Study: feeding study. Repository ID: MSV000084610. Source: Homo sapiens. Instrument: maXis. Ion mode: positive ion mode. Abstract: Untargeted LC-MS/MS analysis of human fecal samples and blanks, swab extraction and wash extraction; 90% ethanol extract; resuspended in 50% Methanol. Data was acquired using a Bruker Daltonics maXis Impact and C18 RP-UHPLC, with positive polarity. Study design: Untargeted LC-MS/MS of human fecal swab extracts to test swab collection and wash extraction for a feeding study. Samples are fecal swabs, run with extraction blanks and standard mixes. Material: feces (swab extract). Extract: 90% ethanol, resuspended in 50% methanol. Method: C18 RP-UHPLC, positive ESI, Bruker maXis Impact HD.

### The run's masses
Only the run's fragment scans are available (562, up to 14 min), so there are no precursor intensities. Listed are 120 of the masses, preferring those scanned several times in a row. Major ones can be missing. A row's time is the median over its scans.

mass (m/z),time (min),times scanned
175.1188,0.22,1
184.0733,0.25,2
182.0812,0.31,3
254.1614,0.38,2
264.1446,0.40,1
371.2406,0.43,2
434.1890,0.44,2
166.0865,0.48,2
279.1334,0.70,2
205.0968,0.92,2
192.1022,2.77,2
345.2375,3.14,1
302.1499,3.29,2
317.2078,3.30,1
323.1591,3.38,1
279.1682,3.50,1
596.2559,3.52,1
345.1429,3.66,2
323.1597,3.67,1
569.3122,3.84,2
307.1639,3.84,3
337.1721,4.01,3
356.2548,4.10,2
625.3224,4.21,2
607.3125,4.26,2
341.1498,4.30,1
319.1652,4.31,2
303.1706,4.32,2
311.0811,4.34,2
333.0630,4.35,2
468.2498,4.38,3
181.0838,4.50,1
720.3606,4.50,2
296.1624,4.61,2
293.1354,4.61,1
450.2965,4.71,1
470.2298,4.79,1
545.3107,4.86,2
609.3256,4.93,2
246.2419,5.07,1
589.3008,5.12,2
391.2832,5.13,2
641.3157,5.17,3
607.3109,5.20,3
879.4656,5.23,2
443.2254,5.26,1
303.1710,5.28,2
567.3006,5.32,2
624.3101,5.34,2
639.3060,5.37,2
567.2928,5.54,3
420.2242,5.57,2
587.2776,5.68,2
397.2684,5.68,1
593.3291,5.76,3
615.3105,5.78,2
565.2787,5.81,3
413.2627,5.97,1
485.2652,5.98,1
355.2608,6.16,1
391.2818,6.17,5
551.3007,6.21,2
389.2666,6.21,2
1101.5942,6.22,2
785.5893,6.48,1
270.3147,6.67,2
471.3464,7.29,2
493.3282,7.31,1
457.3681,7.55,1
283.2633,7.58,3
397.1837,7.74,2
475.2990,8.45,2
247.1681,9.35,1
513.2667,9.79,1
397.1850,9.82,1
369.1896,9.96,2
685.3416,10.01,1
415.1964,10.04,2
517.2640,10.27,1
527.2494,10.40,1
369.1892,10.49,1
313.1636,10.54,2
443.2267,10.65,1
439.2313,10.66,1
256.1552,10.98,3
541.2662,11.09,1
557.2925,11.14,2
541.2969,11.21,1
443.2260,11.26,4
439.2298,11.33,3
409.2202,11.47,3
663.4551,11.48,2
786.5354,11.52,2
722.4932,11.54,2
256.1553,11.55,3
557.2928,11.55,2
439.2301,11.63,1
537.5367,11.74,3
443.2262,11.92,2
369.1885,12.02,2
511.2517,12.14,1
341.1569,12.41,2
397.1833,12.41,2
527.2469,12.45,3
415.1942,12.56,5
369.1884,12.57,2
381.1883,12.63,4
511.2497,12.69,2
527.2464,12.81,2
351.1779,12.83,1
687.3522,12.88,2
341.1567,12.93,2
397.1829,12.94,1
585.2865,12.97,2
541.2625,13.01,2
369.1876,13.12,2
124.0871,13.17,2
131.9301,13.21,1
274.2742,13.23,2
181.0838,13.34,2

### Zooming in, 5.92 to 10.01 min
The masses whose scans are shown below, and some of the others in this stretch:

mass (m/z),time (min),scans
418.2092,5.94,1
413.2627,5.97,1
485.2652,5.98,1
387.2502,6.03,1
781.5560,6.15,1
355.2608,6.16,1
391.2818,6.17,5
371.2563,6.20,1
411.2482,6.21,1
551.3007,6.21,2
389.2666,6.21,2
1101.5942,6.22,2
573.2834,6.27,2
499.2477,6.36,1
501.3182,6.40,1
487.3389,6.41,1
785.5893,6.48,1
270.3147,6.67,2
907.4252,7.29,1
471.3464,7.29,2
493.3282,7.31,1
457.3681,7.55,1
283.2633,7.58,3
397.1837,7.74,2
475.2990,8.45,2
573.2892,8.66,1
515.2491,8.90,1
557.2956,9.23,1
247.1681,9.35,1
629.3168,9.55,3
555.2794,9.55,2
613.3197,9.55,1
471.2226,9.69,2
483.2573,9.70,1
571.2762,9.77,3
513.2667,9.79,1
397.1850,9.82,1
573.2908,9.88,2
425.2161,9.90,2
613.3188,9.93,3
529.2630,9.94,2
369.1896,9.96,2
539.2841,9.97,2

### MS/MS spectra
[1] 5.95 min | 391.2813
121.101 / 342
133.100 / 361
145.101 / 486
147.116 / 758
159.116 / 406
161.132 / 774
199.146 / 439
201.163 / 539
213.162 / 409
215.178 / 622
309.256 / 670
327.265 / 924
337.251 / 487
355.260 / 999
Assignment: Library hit: 12-Ketolithocholic acid; C24H38O4; [M+H]+; CC(CCC(=O)O)C1CCC2C3CCC4CC(O)CCC4(C)C3CC(=O)C12C.
Assigned peaks:
- 121.101 = C9H13+
- 133.100 = C10H13+
- 145.101 = C11H13+
- 147.116 = C11H15+
- 159.116 = C12H15+
- 161.132 = C12H17+
- 199.146 = C15H19+
- 201.163 = C15H21+
- 213.162 = C16H21+
- 215.178 = C16H23+
- 309.256 = C23H33+
- 327.265 = C23H35O+ loss of CH2O2 + H2O
- 337.251 = C24H33O+ loss of 3 H2O
- 355.260 = C24H35O2+ loss of 2 H2O

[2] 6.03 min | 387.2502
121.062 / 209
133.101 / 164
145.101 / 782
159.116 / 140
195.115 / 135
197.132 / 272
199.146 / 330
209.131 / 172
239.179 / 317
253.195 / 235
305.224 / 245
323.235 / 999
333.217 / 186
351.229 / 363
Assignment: Best ion formula, uncertain: C24H35O4+. This scan alone may not settle the call.
Assigned peaks:
- 133.101 = C10H13+
- 145.101 = C11H13+
- 159.116 = C12H15+
- 197.132 = C15H17+
- 199.146 = C15H19+
- 209.131 = C16H17+
- 239.179 = C18H23+
- 253.195 = C19H25+
- 305.224 = C23H29+
- 323.235 = C23H31O+ loss of CH2O2 + H2O
- 333.217 = C24H29O+ loss of 3 H2O
- 351.229 = C24H31O2+ loss of 2 H2O
Structure candidates, most likely first:
- 3a-7,12-diketo-cholanic-acid, CC(CCC(=O)O)C1CCC2C3C(=O)CC4CC(O)CCC4(C)C3CC(=O)C12C as [M+H-H2O]+, p=9%
- 3,12-Dioxo-5beta-chol-7-en-24-oic Acid, CC(CCC(=O)O)C1CCC2C3=CCC4CC(=O)CCC4(C)C3CC(=O)C21C as [M+H]+, p=7%
- something else, p=84%

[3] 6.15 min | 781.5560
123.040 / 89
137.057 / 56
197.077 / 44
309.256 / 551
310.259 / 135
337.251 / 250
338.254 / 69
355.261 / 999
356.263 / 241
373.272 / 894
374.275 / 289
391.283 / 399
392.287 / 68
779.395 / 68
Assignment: This mass peaks at the same time as that of scan 1, and together they fit one molecule, C24H38O4, as [M+H]+ there and [2M+H]+ here. The ion is then C48H77O8+.
Assigned peaks:
- 309.256 = C23H33+
- 337.251 = C24H33O+
- 355.261 = C24H35O2+
- 373.272 = C24H37O3+
- 391.283 = C24H39O4+

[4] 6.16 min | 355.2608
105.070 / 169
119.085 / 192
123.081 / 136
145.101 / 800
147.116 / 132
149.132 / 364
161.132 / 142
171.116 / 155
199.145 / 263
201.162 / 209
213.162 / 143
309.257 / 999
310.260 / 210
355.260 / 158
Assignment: This mass peaks at the same time as that of scan 1, and the two masses fit one molecule, C24H38O4, as [M+H]+ there and [M+H-2H2O]+ here. That would make the ion C24H35O2+.
Assigned peaks:
- 105.070 = C8H9+
- 119.085 = C9H11+
- 145.101 = C11H13+
- 147.116 = C11H15+
- 149.132 = C11H17+
- 161.132 = C12H17+
- 171.116 = C13H15+
- 201.162 = C15H21+
- 213.162 = C16H21+
- 309.257 = C23H33+ loss of CH2O2
- 355.260 = precursor

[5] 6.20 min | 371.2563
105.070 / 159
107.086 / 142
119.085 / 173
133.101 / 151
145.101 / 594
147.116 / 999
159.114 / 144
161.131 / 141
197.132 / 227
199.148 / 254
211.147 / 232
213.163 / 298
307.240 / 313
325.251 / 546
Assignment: The ion is C24H35O3+. Class: Steroids and steroid derivatives. This scan alone may not settle the call.
Assigned peaks:
- 105.070 = C8H9+
- 107.086 = C8H11+
- 119.085 = C9H11+
- 133.101 = C10H13+
- 145.101 = C11H13+
- 147.116 = C11H15+
- 161.131 = C12H17+
- 197.132 = C15H17+
- 199.148 = C15H19+
- 211.147 = C16H19+
- 213.163 = C16H21+
- 307.240 = C23H31+ loss of CH2O2 + H2O
- 325.251 = C23H33O+ loss of CH2O2

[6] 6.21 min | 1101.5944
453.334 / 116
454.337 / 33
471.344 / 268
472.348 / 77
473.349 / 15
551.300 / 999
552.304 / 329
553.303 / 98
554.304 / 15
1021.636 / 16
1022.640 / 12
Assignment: Best ion formula, uncertain: C60H93O14S2+. Much of the strong signal is not assigned to this ion.

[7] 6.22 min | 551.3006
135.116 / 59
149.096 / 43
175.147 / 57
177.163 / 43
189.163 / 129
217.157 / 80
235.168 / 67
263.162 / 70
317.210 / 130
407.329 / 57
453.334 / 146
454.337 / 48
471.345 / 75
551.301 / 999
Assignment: C30H47O7S+; most likely C30H46O7S as [M+H]+. No structure assigned. Class: Prenol lipids.
Assigned peaks:
- 135.116 = C10H15+
- 149.096 = C10H13O+
- 175.147 = C13H19+
- 177.163 = C13H21+
- 189.163 = C14H21+
- 217.157 = C15H21O+
- 235.168 = C15H23O2+
- 263.162 = C16H23O3+
- 317.210 = C20H29O3+
- 453.334 = C30H45O3+ loss of H2O4S
- 471.345 = C30H47O4+ loss of SO3
- 551.301 = precursor
Structure candidates for C30H46O7S [M+H]+, most likely first:
- CC1(C(=O)O)CCC2(C)CCC3(C)C(=CC(=O)C4C5(C)CCC(OS(=O)(=O)O)C(C)(C)C5CCC43C)C2C1 (in silico), p=20%
- something else, p=80%

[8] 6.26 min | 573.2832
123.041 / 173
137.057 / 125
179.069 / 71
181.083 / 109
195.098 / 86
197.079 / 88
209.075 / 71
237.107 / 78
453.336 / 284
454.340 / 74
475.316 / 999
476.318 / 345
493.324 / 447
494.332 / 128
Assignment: C30H46NaO7S+; most likely C30H46O7S as [M+Na]+. No structure assigned.
Assigned peaks:
- 453.336 = C28H46NaO3+
- 475.316 = C30H44NaO3+ loss of H2O4S
- 493.324 = C30H46NaO4+ loss of SO3

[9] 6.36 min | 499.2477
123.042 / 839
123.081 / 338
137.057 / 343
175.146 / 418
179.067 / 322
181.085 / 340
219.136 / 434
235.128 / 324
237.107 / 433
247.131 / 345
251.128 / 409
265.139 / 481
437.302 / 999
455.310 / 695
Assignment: Losses from the precursor: C12H20O10 to 175.146.

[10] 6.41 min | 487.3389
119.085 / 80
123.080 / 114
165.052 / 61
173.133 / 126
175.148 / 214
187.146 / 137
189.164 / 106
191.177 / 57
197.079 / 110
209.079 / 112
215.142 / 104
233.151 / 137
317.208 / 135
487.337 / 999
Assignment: C30H47O5+; most likely C30H46O5 as [M+H]+. No structure assigned. This scan alone may not settle the call.
Assigned peaks:
- 119.085 = C9H11+
- 173.133 = C13H17+
- 175.148 = C13H19+
- 187.146 = C14H19+
- 189.164 = C14H21+
- 215.142 = C15H19O+
- 233.151 = C15H21O2+
- 317.208 = C20H29O3+
- 487.337 = precursor

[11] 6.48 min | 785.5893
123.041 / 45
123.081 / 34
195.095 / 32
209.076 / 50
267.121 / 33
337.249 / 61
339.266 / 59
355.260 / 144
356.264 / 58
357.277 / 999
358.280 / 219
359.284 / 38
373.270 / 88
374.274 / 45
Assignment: The ion is C48H81O8+. Class: Steroids and steroid derivatives.
Assigned peaks:
- 337.249 = C24H33O+
- 339.266 = C24H35O+
- 355.260 = C24H35O2+
- 357.277 = C24H37O2+
- 373.270 = C24H37O3+

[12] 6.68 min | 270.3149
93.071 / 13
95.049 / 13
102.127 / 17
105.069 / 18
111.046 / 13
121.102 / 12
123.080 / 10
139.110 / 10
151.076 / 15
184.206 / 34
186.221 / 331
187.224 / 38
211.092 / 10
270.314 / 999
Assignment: The ion is C18H40N+. Class: Organonitrogen compounds.
Assigned peaks:
- 102.127 = C6H16N+
- 184.206 = C12H26N+ loss of C6H14
- 186.221 = C12H28N+ loss of C6H12
- 270.314 = precursor

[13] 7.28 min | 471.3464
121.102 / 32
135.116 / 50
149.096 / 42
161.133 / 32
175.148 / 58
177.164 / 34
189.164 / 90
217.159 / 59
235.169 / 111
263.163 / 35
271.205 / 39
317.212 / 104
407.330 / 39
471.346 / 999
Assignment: The ion is C30H47O4+.
Assigned peaks:
- 121.102 = C9H13+
- 135.116 = C10H15+
- 149.096 = C10H13O+
- 161.133 = C12H17+
- 175.148 = C13H19+
- 177.164 = C13H21+
- 189.164 = C14H21+
- 217.159 = C15H21O+
- 235.169 = C15H23O2+
- 263.163 = C16H23O3+
- 271.205 = C19H27O+
- 317.212 = C20H29O3+
- 407.330 = C29H43O+ loss of CH2O2 + H2O
- 471.346 = precursor

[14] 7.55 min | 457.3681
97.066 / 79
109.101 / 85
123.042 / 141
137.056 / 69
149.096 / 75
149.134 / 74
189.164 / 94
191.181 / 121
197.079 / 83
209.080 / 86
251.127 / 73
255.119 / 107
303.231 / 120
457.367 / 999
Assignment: C30H49O3+; most likely C30H48O3 as [M+H]+. No structure assigned. Class: Prenol lipids.
Assigned peaks:
- 97.066 = C6H9O+
- 109.101 = C8H13+
- 149.096 = C10H13O+
- 149.134 = C11H17+
- 189.164 = C14H21+
- 191.181 = C14H23+
- 303.231 = C20H31O2+
- 457.367 = precursor

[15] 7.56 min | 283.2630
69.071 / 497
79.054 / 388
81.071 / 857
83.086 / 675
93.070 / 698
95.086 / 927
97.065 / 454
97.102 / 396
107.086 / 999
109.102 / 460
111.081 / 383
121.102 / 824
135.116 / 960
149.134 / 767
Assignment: The ion is C18H35O2+.
Assigned peaks:
- 69.071 = C5H9+
- 79.054 = C6H7+
- 81.071 = C6H9+
- 83.086 = C6H11+
- 93.070 = C7H9+
- 95.086 = C7H11+
- 97.065 = C6H9O+
- 97.102 = C7H13+
- 107.086 = C8H11+
- 109.102 = C8H13+
- 111.081 = C7H11O+
- 121.102 = C9H13+
- 135.116 = C10H15+
- 149.134 = C11H17+

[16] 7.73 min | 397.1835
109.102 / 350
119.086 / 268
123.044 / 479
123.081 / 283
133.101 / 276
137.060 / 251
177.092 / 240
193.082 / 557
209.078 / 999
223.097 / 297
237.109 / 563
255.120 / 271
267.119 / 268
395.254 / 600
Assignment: Low-mass fragments fit 109.102 C8H13+.

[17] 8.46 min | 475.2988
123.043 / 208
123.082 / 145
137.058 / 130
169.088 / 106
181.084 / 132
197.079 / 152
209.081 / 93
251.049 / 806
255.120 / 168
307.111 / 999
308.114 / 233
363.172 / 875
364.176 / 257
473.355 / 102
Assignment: C28H44O4P+; most likely C28H43O4P as [M+H]+. No structure assigned.

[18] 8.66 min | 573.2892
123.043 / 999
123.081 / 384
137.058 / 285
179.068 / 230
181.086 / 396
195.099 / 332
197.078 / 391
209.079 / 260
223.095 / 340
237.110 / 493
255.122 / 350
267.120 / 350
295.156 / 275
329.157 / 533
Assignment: Ranked ion formulas (unconfirmed): C28H45O12+ 0.36.

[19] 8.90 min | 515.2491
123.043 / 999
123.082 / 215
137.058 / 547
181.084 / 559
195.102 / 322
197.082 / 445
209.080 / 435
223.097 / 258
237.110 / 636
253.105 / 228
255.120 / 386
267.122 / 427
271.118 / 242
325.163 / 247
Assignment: Ranked ion formulas (unconfirmed): C25H39O11+ 0.31.

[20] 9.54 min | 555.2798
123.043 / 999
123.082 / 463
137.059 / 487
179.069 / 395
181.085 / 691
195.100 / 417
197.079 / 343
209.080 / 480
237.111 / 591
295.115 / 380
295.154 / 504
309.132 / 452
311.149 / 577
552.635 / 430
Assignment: Ranked ion formulas (unconfirmed): C28H43O11+ 0.17.

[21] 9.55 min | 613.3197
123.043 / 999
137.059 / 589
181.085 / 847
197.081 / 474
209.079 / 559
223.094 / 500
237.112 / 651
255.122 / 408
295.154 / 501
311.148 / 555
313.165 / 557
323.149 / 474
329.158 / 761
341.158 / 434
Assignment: Ranked ion formulas (unconfirmed): C31H49O12+ 0.16.

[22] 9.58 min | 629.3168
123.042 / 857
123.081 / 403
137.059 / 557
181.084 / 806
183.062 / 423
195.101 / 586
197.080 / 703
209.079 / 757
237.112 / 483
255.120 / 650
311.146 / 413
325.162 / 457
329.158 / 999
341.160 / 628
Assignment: Ranked ion formulas (unconfirmed): C31H49O13+ 0.23.

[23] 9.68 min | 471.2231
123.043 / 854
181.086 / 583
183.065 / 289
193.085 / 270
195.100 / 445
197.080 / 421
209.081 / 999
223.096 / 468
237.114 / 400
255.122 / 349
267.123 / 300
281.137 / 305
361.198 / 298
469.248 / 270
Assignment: Ranked ion formulas (unconfirmed): C23H35O10+ 0.26.

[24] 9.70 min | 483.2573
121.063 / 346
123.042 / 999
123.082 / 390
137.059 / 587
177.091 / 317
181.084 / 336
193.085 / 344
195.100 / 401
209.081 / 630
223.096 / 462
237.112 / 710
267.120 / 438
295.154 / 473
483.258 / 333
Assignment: Ranked ion formulas (unconfirmed): C25H39O9+ 0.29; C23H40NaO9+ 0.11.

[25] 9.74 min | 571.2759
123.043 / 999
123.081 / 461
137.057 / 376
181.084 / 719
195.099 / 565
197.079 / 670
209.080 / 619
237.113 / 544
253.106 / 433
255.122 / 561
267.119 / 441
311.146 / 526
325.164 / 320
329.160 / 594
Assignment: No confident match or formula.

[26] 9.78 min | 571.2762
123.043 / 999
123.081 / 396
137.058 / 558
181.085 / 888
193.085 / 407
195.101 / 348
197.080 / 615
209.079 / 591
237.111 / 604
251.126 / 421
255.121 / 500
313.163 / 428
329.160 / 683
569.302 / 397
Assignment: Ranked ion formulas (unconfirmed): C28H43O12+ 0.17.

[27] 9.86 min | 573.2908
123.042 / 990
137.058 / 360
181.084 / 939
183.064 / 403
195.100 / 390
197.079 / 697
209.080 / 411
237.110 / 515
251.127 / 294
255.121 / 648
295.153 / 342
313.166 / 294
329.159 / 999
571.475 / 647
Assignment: Ranked ion formulas (unconfirmed): C28H45O12+ 0.22.

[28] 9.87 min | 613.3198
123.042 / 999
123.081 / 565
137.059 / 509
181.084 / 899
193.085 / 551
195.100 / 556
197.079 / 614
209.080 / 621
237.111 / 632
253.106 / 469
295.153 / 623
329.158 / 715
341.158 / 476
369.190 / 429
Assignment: Ranked ion formulas (unconfirmed): C31H49O12+ 0.24.

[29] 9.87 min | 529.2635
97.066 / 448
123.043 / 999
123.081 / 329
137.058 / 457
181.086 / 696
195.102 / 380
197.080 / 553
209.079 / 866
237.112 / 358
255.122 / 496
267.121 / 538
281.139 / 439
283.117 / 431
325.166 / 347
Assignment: Ranked ion formulas (unconfirmed): C26H41O11+ 0.28.

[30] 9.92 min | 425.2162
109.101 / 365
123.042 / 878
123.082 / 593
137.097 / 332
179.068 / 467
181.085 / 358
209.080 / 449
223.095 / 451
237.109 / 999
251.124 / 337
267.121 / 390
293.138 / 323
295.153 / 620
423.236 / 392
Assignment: C20H34NaO8+; most likely C20H34O8 as [M+Na]+. No structure assigned.
Assigned peaks:
- 109.101 = C8H13+
- 137.097 = C9H13O+
- 251.124 = C12H20NaO4+
- 293.138 = C14H22NaO5+

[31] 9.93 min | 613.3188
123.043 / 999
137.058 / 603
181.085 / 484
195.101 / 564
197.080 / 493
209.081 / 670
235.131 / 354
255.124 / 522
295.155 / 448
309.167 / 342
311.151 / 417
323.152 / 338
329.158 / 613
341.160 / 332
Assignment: Ranked ion formulas (unconfirmed): C31H49O12+ 0.13.

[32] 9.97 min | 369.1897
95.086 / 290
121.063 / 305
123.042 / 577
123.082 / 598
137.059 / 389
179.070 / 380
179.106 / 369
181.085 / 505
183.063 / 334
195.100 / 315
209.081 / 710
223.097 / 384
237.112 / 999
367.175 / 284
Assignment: Best ion formula, uncertain: C17H30NaO7+. This scan alone may not settle the call.
Assigned peaks:
- 95.086 = C7H11+

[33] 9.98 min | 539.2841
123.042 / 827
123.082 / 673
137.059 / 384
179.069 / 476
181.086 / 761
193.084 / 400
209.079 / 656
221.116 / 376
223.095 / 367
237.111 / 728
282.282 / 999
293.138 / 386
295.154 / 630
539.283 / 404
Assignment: Unassigned.

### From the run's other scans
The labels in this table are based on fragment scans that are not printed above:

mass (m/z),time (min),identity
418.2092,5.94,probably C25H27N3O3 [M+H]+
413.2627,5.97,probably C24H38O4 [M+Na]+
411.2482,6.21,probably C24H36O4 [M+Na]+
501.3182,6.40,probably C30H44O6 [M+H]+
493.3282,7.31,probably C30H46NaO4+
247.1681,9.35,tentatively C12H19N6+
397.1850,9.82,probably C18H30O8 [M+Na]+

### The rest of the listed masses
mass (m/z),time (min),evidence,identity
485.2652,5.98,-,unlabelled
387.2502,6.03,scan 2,tentatively C24H35O4+
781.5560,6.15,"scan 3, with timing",probably [2M+H]+ of the molecule that gives 391.2818 (putatively 12-Ketolithocholic acid)
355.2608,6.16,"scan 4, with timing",probably [M+H-2H2O]+ of the molecule that gives 391.2818 (putatively 12-Ketolithocholic acid)
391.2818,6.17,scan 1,"putatively 12-Ketolithocholic acid, C24H38O4 [M+H]+"
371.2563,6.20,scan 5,probably C24H35O3+
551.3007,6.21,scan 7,probably C30H46O7S [M+H]+
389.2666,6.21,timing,probably [M+H]+ of the molecule that gives 411.2482 (C24H36O4)
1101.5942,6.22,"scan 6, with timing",probably [2M+H]+ of the molecule that gives 551.3007 (C30H46O7S)
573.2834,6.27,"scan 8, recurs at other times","probably C30H46O7S [M+Na]+ (perhaps background, or a peak's tail)"
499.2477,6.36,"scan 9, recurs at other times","unlabelled (perhaps background, or a peak's tail)"
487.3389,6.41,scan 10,probably C30H46O5 [M+H]+
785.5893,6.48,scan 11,C48H81O8+
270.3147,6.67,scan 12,C18H40N+
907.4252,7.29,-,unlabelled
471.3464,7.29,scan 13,C30H47O4+
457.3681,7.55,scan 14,probably C30H48O3 [M+H]+
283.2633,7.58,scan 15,C18H35O2+
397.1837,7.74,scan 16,unlabelled
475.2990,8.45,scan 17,probably C28H43O4P [M+H]+
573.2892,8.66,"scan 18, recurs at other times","unlabelled (perhaps background, or a peak's tail)"
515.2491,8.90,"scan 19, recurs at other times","unlabelled (perhaps background, or a peak's tail)"
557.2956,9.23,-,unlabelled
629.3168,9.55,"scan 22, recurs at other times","unlabelled (perhaps background, or a peak's tail)"
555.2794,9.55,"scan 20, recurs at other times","unlabelled (perhaps background, or a peak's tail)"
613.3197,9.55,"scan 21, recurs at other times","unlabelled (perhaps background, or a peak's tail)"
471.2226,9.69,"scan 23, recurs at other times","unlabelled (perhaps background, or a peak's tail)"
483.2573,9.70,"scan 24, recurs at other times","unlabelled (perhaps background, or a peak's tail)"
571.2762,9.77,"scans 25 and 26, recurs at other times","unlabelled (perhaps background, or a peak's tail)"
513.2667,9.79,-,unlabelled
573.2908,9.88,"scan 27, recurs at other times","unlabelled (perhaps background, or a peak's tail)"
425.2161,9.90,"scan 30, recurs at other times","probably C20H34O8 [M+Na]+ (perhaps background, or a peak's tail)"
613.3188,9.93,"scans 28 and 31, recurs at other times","unlabelled (perhaps background, or a peak's tail)"
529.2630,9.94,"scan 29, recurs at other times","unlabelled (perhaps background, or a peak's tail)"
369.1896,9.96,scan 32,tentatively C17H30NaO7+
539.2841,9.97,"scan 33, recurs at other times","unlabelled (perhaps background, or a peak's tail)"

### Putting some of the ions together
- At 6.17 min, 3 masses probably come from one molecule, putatively 12-Ketolithocholic acid (C24H38O4): 391.2818 [M+H]+, 355.2608 [M+H-2H2O]+ and 781.5560 [2M+H]+.
- At 6.21 min, 2 masses probably come from one molecule, C24H36O4: 411.2482 [M+Na]+ and 389.2666 [M+H]+.
- At 6.21 min, 2 masses probably come from one molecule, C30H46O7S: 551.3007 [M+H]+ and 1101.5942 [2M+H]+.